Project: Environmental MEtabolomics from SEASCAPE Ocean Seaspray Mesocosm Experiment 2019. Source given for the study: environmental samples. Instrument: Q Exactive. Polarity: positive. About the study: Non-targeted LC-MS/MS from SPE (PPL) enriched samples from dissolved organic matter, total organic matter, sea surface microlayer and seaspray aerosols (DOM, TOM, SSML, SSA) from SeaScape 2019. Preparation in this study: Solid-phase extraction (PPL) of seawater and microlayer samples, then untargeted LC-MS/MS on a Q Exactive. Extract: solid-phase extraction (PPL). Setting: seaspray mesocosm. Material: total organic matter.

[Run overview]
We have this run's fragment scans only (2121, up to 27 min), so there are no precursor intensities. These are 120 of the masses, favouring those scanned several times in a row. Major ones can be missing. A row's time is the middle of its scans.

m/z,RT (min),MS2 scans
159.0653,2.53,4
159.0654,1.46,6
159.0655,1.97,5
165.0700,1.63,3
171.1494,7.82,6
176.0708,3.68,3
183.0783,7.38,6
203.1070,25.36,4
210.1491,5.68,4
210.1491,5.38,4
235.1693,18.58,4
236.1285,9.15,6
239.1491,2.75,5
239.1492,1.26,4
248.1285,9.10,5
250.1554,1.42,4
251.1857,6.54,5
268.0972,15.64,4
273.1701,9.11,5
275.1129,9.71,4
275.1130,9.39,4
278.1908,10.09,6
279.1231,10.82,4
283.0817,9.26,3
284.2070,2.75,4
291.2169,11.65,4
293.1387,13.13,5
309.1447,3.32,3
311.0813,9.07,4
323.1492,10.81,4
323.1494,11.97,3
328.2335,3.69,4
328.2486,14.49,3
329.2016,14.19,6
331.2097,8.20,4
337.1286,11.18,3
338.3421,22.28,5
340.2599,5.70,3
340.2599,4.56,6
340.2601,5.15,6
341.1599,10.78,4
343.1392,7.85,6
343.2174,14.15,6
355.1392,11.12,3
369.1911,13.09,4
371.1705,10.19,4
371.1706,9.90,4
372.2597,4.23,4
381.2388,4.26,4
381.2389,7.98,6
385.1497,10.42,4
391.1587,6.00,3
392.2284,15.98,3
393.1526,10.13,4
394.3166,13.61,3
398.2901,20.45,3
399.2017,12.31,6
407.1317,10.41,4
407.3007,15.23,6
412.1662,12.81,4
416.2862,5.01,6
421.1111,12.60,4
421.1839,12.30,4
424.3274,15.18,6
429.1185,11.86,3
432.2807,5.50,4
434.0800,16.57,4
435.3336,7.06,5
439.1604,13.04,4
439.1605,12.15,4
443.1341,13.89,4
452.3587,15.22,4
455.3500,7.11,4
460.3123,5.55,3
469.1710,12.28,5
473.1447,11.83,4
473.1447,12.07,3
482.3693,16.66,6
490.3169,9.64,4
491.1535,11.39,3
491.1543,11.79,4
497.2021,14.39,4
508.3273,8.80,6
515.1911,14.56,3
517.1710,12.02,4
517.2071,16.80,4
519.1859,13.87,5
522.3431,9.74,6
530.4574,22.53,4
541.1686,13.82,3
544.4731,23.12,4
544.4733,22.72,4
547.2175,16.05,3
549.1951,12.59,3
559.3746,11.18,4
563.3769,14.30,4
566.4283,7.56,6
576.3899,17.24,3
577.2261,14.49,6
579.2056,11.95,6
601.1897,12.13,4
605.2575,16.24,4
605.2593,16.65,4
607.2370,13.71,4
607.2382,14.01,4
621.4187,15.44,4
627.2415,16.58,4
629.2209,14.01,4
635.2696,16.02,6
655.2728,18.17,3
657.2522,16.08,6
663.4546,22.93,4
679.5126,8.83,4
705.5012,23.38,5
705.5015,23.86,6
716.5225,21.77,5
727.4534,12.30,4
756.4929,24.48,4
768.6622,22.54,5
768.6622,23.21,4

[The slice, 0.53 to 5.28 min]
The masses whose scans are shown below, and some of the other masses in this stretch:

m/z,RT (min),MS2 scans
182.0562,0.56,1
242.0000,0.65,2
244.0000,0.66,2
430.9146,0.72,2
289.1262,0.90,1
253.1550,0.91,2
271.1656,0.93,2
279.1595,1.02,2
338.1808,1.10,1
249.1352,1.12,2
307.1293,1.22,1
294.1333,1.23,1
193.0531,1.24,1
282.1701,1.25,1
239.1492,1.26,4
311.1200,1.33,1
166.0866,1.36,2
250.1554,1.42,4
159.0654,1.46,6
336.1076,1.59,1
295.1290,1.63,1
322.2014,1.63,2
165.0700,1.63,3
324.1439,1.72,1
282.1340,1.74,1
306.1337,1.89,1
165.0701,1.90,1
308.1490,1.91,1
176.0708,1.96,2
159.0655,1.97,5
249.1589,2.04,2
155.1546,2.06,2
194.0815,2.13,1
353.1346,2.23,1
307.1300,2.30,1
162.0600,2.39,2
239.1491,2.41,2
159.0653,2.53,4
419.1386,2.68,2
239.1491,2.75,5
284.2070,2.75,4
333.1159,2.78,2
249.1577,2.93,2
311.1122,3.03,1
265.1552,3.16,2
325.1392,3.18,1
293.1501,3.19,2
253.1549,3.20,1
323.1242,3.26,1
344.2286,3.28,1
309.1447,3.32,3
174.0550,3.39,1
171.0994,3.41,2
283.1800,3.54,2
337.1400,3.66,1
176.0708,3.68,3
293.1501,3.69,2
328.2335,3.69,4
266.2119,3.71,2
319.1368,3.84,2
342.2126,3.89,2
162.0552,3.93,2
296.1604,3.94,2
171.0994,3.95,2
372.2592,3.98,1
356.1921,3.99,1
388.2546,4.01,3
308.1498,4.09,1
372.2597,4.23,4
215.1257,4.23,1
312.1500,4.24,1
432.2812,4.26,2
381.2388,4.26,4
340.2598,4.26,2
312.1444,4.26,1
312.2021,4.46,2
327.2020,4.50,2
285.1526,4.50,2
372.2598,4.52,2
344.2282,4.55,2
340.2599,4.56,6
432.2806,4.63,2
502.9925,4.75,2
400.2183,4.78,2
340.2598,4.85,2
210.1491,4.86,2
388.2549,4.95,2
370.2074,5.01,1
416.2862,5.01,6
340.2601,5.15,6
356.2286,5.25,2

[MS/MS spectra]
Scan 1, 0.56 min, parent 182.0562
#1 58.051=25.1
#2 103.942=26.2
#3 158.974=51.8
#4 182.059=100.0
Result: The ion is C7H8N3O3+. A better scan would help confirm this.

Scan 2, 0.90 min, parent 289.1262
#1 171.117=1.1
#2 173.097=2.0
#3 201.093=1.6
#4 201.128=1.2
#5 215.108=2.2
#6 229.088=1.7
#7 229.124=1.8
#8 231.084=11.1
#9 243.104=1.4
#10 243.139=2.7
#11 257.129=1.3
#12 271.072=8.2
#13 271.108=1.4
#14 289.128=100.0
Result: Low-mass fragments fit 171.117 C13H15+.

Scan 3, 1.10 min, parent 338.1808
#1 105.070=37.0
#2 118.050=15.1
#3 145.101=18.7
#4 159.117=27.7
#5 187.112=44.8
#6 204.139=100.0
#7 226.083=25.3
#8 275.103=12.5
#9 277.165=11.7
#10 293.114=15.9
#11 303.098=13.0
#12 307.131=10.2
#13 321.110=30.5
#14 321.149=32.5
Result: Ion C14H28NO8+, likely [M+H]+ of C14H27NO8; structure open. A better scan would help confirm this.
Peak formulas, by exact mass:
  277.165 C13H25O6+ (CH3NO2 lost)
  204.139 C13H18NO+
  187.112 C13H15O+
  159.117 C12H15+
  145.101 C11H13+
  118.050 C4H8NO3+
  105.070 C8H9+

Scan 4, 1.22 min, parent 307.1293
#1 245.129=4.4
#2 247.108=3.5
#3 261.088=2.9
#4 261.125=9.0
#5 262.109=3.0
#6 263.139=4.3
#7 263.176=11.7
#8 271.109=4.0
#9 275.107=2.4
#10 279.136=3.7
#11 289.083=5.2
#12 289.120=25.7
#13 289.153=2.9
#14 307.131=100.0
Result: Neutral losses: H2O to 289.120, 2 H2O to 271.109, CO2 to 263.139, CH2O2 to 261.125.

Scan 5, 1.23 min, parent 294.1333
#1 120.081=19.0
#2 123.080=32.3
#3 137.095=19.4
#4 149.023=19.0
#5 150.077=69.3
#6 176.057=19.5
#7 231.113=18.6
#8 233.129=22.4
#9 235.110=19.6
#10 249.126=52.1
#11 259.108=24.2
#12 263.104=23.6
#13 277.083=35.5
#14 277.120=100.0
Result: Low-mass fragments fit 150.077 C6H8N5+, 120.081 C8H10N+. Commonly read as 120.081 (phenylalanine immonium), though other structures fit.

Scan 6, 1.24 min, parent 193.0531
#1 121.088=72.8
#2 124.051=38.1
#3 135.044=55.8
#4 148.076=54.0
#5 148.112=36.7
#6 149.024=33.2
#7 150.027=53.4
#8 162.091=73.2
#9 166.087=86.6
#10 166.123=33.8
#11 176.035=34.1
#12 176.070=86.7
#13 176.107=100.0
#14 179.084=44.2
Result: The ion is C7H13O4S+. A better scan would help confirm this. Much of the strong signal is not assigned to this ion.

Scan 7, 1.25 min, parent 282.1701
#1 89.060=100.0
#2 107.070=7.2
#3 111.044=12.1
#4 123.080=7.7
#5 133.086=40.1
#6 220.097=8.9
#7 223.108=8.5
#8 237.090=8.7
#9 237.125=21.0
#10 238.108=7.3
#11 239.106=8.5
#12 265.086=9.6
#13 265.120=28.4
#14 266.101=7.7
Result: Best ion formula, uncertain: C15H24NO4+. A better scan would help confirm this.
Peak formulas, by exact mass:
  238.108 C12H16NO4+ (C3H8 lost)
  220.097 C12H14NO3+
  123.080 C8H11O+
  111.044 C6H7O2+
  107.070 C4H11O3+

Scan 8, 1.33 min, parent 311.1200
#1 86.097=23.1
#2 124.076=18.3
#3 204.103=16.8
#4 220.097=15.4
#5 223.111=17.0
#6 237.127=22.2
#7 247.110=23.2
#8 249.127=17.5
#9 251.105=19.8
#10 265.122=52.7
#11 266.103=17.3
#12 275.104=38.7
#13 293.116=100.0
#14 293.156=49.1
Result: Low-mass fragments fit 124.076 C7H10NO+, 86.097 C5H12N+. Commonly read as 86.097 (leucine or isoleucine immonium), though other structures fit.

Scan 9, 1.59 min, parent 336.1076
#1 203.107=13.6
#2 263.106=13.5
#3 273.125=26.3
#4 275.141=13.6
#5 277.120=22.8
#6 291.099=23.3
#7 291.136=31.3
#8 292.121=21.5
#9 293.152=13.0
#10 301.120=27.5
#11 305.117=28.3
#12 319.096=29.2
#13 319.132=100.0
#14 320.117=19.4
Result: No annotation.

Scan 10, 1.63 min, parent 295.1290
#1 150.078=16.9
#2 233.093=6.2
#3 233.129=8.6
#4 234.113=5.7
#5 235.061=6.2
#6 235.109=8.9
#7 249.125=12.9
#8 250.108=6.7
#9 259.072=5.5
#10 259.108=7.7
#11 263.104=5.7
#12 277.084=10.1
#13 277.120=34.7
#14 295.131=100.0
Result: Neutral losses: 2 H2O to 259.108, CH3NO to 250.108. Low-mass fragments fit 150.078 C6H8N5+.

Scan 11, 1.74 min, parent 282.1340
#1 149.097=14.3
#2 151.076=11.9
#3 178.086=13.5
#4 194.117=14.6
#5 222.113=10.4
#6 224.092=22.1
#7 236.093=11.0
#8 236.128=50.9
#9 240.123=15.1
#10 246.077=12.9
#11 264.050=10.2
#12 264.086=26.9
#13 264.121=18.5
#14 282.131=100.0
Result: Ion C14H20NO5+, likely [M+H]+ of C14H19NO5; structure open.
Peak formulas, by exact mass:
  282.131 C14H20NO5+ precursor
  240.123 C12H18NO4+ (C2H2O lost)
  236.128 C13H18NO3+ (CH2O2 lost)
  224.092 C11H14NO4+ (C3H6O lost)
  222.113 C12H16NO3+ (C2H4O2 lost)
  194.117 C11H16NO2+ (C3H4O3 lost)
  178.086 C10H12NO2+
  151.076 C9H11O2+
  149.097 C10H13O+

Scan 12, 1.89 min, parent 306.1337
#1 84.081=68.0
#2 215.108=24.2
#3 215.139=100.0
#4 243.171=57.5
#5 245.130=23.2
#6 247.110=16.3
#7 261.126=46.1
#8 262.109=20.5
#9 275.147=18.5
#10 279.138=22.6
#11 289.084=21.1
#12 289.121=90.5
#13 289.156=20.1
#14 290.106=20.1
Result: Low-mass fragments fit 84.081 C5H10N+. Commonly read as 84.081 (lysine or pipecolate immonium), though other structures fit.

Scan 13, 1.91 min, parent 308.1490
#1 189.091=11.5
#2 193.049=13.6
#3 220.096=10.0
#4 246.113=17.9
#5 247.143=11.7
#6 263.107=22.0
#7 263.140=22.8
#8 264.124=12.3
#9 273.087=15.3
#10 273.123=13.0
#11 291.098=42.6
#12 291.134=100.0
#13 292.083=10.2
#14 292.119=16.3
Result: No annotation.

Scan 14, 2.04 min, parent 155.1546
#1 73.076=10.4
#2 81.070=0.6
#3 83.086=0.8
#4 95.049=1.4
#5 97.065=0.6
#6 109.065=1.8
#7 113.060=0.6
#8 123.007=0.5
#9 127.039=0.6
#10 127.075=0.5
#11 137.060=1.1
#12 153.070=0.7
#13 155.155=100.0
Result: Ion C9H19N2+, likely [M+H]+ of C9H18N2; structure open.
Peak formulas, by exact mass:
  155.155 C9H19N2+ precursor
  83.086 C6H11+ (C3H8N2 lost)
  81.070 C6H9+ (C3H10N2 lost)
  73.076 C3H9N2+ (C6H10 lost)
Possible structures for C9H18N2 [M+H]+ (probability):
  N'-cyclohexyl-N,N-dimethylmethanimidamide, CN(C)C=NC1CCCCC1 0.07
  N'-cyclohexylpropanimidamide, CCC(N)=NC1CCCCC1 0.03
  something else 0.90

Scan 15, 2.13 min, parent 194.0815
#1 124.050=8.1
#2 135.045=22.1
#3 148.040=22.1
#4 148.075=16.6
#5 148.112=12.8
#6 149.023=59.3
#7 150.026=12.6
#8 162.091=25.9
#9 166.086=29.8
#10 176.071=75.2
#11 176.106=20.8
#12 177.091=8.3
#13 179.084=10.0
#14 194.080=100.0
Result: Ion C10H12NO3+, likely [M+H]+ of C10H11NO3; structure open.
Peak formulas, by exact mass:
  194.080 C10H12NO3+ precursor
  176.071 C10H10NO2+ (H2O lost)
  166.086 C9H12NO2+ (CO lost)
  149.023 C8H5O3+ (C2H7N lost)
  148.075 C9H10NO+ (CH2O2 lost)
  148.040 C8H6NO2+ (C2H6O lost)
  135.045 C8H7O2+ (C2H5NO lost)

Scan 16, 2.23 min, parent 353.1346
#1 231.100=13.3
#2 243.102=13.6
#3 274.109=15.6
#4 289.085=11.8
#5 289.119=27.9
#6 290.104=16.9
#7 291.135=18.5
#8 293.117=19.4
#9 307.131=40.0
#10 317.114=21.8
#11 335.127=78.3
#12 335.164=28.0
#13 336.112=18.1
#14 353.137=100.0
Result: Neutral losses: 2 H2O to 317.114, CH2O2 + H2O to 289.119.

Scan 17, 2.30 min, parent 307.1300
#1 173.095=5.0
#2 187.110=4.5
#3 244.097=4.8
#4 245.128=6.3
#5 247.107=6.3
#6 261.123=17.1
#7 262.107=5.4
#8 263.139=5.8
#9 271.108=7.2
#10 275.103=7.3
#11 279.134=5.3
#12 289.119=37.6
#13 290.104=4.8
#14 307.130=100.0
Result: Best ion formula, uncertain: C15H19N2O5+. A better scan would help confirm this.
Peak formulas, by exact mass:
  307.130 C15H19N2O5+ precursor
  289.119 C15H17N2O4+ (H2O lost)
  279.134 C14H19N2O4+ (CO lost)
  275.103 C14H15N2O4+ (CH4O lost)
  271.108 C15H15N2O3+ (2 H2O lost)
  263.139 C14H19N2O3+ (CO2 lost)
  262.107 C14H16NO4+ (CH3NO lost)
  261.123 C14H17N2O3+ (CH2O2 lost)
  244.097 C14H14NO3+ (CH5NO2 lost)
  173.095 C12H13O+

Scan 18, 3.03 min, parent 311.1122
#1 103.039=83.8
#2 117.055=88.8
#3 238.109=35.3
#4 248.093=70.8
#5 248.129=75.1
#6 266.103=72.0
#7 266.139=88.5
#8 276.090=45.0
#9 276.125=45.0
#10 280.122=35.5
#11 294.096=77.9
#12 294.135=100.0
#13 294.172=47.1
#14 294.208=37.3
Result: Low-mass fragments fit 103.039 C4H7O3+.

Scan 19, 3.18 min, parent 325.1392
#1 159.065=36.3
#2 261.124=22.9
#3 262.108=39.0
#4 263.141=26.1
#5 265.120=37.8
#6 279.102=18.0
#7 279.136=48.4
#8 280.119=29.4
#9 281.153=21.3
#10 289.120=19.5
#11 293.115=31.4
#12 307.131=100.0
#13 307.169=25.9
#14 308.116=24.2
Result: Best ion formula, uncertain: C15H21N2O6+.

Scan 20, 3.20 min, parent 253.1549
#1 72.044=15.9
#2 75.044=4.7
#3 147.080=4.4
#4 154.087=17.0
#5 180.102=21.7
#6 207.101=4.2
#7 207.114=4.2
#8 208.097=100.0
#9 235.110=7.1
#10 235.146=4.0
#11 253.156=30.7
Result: Best ion formula, uncertain: C13H21N2O3+.
Peak formulas, by exact mass:
  253.156 C13H21N2O3+ precursor
  208.097 C11H14NO3+ (C2H7N lost)
  207.101 C12H15O3+ (CH6N2 lost)
  180.102 C10H14NO2+ (C3H7NO lost)
  154.087 C8H12NO2+ (C5H9NO lost)
  147.080 C10H11O+
  75.044 C3H7O2+
  72.044 C3H6NO+

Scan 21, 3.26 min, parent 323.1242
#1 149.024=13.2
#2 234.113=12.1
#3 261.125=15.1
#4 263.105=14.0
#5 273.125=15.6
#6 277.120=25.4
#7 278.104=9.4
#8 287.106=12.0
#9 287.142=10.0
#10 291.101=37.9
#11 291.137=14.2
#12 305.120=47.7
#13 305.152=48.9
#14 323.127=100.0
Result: No confident match or formula.

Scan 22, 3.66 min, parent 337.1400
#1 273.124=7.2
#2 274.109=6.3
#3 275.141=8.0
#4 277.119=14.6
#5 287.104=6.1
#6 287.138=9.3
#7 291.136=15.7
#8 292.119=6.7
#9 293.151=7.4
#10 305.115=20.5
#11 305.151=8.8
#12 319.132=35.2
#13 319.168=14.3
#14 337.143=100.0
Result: Neutral losses: CO2 to 293.151, CH3NO to 292.119, C2H4O2 to 277.119, CH2O2 + H2O to 273.124.

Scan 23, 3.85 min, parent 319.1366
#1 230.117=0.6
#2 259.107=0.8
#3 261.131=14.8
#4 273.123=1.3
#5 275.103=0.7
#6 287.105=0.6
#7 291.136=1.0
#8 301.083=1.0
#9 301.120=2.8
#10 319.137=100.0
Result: Likely calcium adduct ion: CaC12H27N2O3S+.

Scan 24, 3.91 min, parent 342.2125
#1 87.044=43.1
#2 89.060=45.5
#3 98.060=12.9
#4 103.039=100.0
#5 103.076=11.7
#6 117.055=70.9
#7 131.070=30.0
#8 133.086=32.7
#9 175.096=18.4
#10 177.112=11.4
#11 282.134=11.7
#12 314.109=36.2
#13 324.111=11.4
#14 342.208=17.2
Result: Ion C14H32NO8+, likely [M+NH4]+ of C14H28O8; structure open.
Peak formulas, by exact mass:
  177.112 C8H17O4+
  175.096 C8H15O4+
  133.086 C6H13O3+
  131.070 C6H11O3+
  117.055 C5H9O3+
  103.076 C5H11O2+
  103.039 C4H7O3+
  89.060 C4H9O2+
  87.044 C4H7O2+

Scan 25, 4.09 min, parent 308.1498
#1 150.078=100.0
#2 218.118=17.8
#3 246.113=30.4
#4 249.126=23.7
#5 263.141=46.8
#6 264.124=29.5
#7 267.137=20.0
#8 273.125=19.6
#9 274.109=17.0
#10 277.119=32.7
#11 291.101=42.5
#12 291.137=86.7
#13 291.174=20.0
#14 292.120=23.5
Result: Likely calcium adduct ion: CaC10H26N3O5+.

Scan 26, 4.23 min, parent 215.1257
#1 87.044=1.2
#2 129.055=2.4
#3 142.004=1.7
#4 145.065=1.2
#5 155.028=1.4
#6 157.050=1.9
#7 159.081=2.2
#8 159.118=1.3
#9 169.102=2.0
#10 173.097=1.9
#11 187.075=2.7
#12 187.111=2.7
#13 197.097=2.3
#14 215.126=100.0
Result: Unknown.

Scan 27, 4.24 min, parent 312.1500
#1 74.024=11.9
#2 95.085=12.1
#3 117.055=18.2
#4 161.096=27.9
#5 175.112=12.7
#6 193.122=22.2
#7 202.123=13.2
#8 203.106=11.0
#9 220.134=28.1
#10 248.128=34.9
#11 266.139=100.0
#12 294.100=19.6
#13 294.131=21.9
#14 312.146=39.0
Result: Low-mass fragments fit 95.085 C7H11+, 74.024 C2H4NO2+.

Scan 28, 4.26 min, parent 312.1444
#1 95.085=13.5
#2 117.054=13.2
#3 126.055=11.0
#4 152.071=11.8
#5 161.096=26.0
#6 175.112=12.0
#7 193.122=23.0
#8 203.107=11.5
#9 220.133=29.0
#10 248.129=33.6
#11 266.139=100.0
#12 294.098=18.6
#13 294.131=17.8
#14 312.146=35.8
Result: Formula C15H21NO6, ion [M+H]+. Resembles 3-Pyrrolidineacetic acid, 2-carboxy-4-[(1Z,3E,5R)-5-carboxy-1-methyl-1,3-hexadien-1-yl]-, (2S,3S,4S)- (CC(=CC=CC(C)C(=O)O)C1CNC(C(=O)O)C1CC(=O)O) but not peak for peak; possibly an isomer. Belongs to Organic acids and derivatives > Carboxylic acids and derivatives.
Peak formulas, by exact mass:
  312.146 C15H22NO6+ precursor
  266.139 C14H20NO4+ (CH2O2 lost)
  248.129 C14H18NO3+ (CH2O2 + H2O lost)
  220.133 C13H18NO2+ (C2H4O4 lost)
  203.107 C13H15O2+
  193.122 C12H17O2+
  175.112 C12H15O+
  161.096 C11H13O+
  152.071 C8H10NO2+
  126.055 C6H8NO2+
  95.085 C7H11+

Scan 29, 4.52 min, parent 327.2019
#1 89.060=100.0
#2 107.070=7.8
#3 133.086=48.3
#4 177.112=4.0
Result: heptaethylene glycol, OCCOCCOCCOCCOCCOCCOCCO; C14H30O8, [M+H]+. No standard was run. Likely class: Organooxygen compounds.
Peak formulas, by exact mass:
  177.112 C8H17O4+
  133.086 C6H13O3+
  107.070 C4H11O3+
  89.060 C4H9O2+
Possible structures for C14H30O8 [M+H]+ (probability):
  heptaethylene glycol, OCCOCCOCCOCCOCCOCCOCCO 0.92
  something else 0.08

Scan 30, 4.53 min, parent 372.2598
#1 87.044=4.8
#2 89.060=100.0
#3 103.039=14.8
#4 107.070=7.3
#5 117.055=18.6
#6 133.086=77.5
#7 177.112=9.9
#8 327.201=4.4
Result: Ion C16H38NO8+, likely [M+NH4]+ of C16H34O8; structure open.
Peak formulas, by exact mass:
  327.201 C14H31O8+ (C2H7N lost)
  177.112 C8H17O4+
  133.086 C6H13O3+
  117.055 C5H9O3+
  107.070 C4H11O3+
  103.039 C4H7O3+
  89.060 C4H9O2+
  87.044 C4H7O2+

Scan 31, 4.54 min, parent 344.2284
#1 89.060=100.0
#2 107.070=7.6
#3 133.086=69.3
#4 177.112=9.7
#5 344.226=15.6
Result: Comes out with scan 29, and the two masses fit one molecule, C14H30O8, as [M+H]+ there and [M+NH4]+ here. heptaethylene glycol, OCCOCCOCCOCCOCCOCCOCCO; C14H30O8, [M+NH4]+. No standard was run. Likely class: Organooxygen compounds.
Peak formulas, by exact mass:
  344.226 C14H34NO8+ precursor
  177.112 C8H17O4+
  133.086 C6H13O3+
  107.070 C4H11O3+
  89.060 C4H9O2+
Possible structures for C14H30O8 [M+NH4]+ (probability):
  heptaethylene glycol, OCCOCCOCCOCCOCCOCCOCCO 0.94
  something else 0.06

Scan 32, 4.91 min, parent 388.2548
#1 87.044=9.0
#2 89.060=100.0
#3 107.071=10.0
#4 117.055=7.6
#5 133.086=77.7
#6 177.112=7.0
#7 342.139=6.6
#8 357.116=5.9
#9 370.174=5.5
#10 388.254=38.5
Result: Octaethylene glycol, OCCOCCOCCOCCOCCOCCOCCOCCO; C16H34O9, [M+NH4]+. No standard was run. Likely class: Organooxygen compounds.
Peak formulas, by exact mass:
  388.254 C16H38NO9+ precursor
  177.112 C8H17O4+
  133.086 C6H13O3+
  117.055 C5H9O3+
  107.071 C4H11O3+
  89.060 C4H9O2+
  87.044 C4H7O2+
Possible structures for C16H34O9 [M+NH4]+ (probability):
  Octaethylene glycol, OCCOCCOCCOCCOCCOCCOCCOCCO 0.90
  something else 0.10

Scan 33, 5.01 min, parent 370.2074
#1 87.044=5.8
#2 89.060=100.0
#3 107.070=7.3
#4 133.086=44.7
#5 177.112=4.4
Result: Best ion formula, uncertain: C15H32NO9+.
Peak formulas, by exact mass:
  177.112 C8H17O4+
  133.086 C6H13O3+
  107.070 C4H11O3+
  89.060 C4H9O2+
  87.044 C4H7O2+

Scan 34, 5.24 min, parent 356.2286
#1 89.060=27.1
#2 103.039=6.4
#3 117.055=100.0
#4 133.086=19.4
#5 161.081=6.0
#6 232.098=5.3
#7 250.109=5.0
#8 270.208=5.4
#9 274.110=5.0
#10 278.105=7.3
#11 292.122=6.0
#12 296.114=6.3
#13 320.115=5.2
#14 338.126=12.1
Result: Ion C15H34NO8+, likely [M+NH4]+ of C15H30O8; structure open. Likely class: Carboxylic acids and derivatives.
Peak formulas, by exact mass:
  161.081 C7H13O4+
  133.086 C6H13O3+
  117.055 C5H9O3+
  103.039 C4H7O3+
  89.060 C4H9O2+
Possible structures for C15H30O8 [M+NH4]+ (probability):
  CCOCCOCCOCCOCCOCCOCC(=O)OC 0.44
  CCOC(=O)CCOCCOCCOCCOCCOCCO 0.03
  something else 0.53

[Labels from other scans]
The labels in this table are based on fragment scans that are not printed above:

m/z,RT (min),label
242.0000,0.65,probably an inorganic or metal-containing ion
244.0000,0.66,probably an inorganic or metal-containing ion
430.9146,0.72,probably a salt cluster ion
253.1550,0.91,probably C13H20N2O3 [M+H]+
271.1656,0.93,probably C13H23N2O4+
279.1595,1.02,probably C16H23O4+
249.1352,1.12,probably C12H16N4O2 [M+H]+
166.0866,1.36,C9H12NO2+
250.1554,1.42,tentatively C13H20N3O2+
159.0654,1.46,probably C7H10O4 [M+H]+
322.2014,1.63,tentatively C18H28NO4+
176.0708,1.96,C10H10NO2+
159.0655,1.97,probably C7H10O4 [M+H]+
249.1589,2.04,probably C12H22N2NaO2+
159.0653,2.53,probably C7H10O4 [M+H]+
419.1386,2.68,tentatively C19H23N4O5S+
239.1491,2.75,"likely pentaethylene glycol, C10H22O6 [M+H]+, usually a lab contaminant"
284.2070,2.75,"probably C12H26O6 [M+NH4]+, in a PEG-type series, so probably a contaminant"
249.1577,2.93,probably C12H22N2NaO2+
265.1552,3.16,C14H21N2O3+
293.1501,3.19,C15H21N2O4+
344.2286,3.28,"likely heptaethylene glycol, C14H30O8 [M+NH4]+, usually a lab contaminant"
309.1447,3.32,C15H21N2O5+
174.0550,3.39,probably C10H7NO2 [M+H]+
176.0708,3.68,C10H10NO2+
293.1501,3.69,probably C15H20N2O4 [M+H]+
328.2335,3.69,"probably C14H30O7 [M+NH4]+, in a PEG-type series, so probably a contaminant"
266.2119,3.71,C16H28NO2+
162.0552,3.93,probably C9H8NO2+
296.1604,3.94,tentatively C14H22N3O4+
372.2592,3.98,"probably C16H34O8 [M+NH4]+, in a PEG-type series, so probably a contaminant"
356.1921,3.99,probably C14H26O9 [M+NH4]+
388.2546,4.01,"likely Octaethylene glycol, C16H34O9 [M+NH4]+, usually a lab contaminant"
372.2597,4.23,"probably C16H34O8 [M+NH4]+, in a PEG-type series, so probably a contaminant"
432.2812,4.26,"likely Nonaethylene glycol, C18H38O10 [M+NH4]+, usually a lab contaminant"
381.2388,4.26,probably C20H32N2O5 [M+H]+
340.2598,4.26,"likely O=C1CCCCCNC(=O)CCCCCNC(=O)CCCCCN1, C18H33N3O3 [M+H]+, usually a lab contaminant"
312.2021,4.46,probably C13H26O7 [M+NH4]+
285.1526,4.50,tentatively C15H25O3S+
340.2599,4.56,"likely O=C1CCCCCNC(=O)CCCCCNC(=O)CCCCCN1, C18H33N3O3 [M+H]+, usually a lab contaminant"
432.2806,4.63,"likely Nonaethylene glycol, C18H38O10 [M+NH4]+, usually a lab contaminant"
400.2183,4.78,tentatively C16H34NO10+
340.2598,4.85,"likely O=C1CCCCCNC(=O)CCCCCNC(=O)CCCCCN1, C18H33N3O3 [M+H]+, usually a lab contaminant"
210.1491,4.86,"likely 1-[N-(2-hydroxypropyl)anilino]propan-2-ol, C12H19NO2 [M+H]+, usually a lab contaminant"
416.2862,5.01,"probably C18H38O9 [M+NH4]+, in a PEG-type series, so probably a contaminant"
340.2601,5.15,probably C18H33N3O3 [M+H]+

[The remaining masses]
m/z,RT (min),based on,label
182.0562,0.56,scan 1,probably C7H8N3O3+
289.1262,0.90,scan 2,unassigned
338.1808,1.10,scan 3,probably C14H27NO8 [M+H]+
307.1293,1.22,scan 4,unassigned
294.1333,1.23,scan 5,unassigned
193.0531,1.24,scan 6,probably C7H13O4S+ (the spectrum may be mixed)
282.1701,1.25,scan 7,tentatively C15H24NO4+
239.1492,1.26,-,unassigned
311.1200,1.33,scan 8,unassigned
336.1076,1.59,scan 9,unassigned
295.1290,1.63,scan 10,unassigned
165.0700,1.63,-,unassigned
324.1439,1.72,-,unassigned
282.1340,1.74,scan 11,probably C14H19NO5 [M+H]+
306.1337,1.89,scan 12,unassigned
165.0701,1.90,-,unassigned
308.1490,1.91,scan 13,unassigned
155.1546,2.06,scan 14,probably C9H18N2 [M+H]+
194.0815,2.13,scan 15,probably C10H11NO3 [M+H]+
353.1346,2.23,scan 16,unassigned
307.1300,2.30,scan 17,tentatively C15H19N2O5+
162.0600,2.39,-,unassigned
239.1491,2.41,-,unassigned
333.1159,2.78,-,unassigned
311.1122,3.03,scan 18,unassigned
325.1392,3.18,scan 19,tentatively C15H21N2O6+
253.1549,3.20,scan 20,tentatively C13H21N2O3+
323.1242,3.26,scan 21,unassigned
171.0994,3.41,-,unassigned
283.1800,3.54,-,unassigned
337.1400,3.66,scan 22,unassigned
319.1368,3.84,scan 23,probably a calcium adduct ion
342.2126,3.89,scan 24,probably C14H28O8 [M+NH4]+
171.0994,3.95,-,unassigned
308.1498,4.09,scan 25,probably a calcium adduct ion
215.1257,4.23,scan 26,unassigned
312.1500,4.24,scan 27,unassigned
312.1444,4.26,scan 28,"tentatively 3-Pyrrolidineacetic acid, 2-carboxy-4-[(1Z,3E,5R)-5-carboxy-1-methyl-1,3-hexadien-1-yl]-, (2S,3S,4S)- or an isomer, C15H21NO6 [M+H]+"
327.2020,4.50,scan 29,"heptaethylene glycol, C14H30O8 [M+H]+, usually a lab contaminant"
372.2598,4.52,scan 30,"probably C16H34O8 [M+NH4]+, in a PEG-type series, so probably a contaminant"
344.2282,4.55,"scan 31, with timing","probably [M+NH4]+ of the molecule that gives 327.2020 (heptaethylene glycol), usually a lab contaminant"
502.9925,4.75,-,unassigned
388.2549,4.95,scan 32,"Octaethylene glycol, C16H34O9 [M+NH4]+, usually a lab contaminant"
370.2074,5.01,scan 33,tentatively C15H32NO9+
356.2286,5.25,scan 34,probably C15H30O8 [M+NH4]+

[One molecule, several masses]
- At 4.50 min, 2 masses probably come from one molecule, heptaethylene glycol (C14H30O8), usually a lab contaminant: 327.2020 [M+H]+ and 344.2282 [M+NH4]+.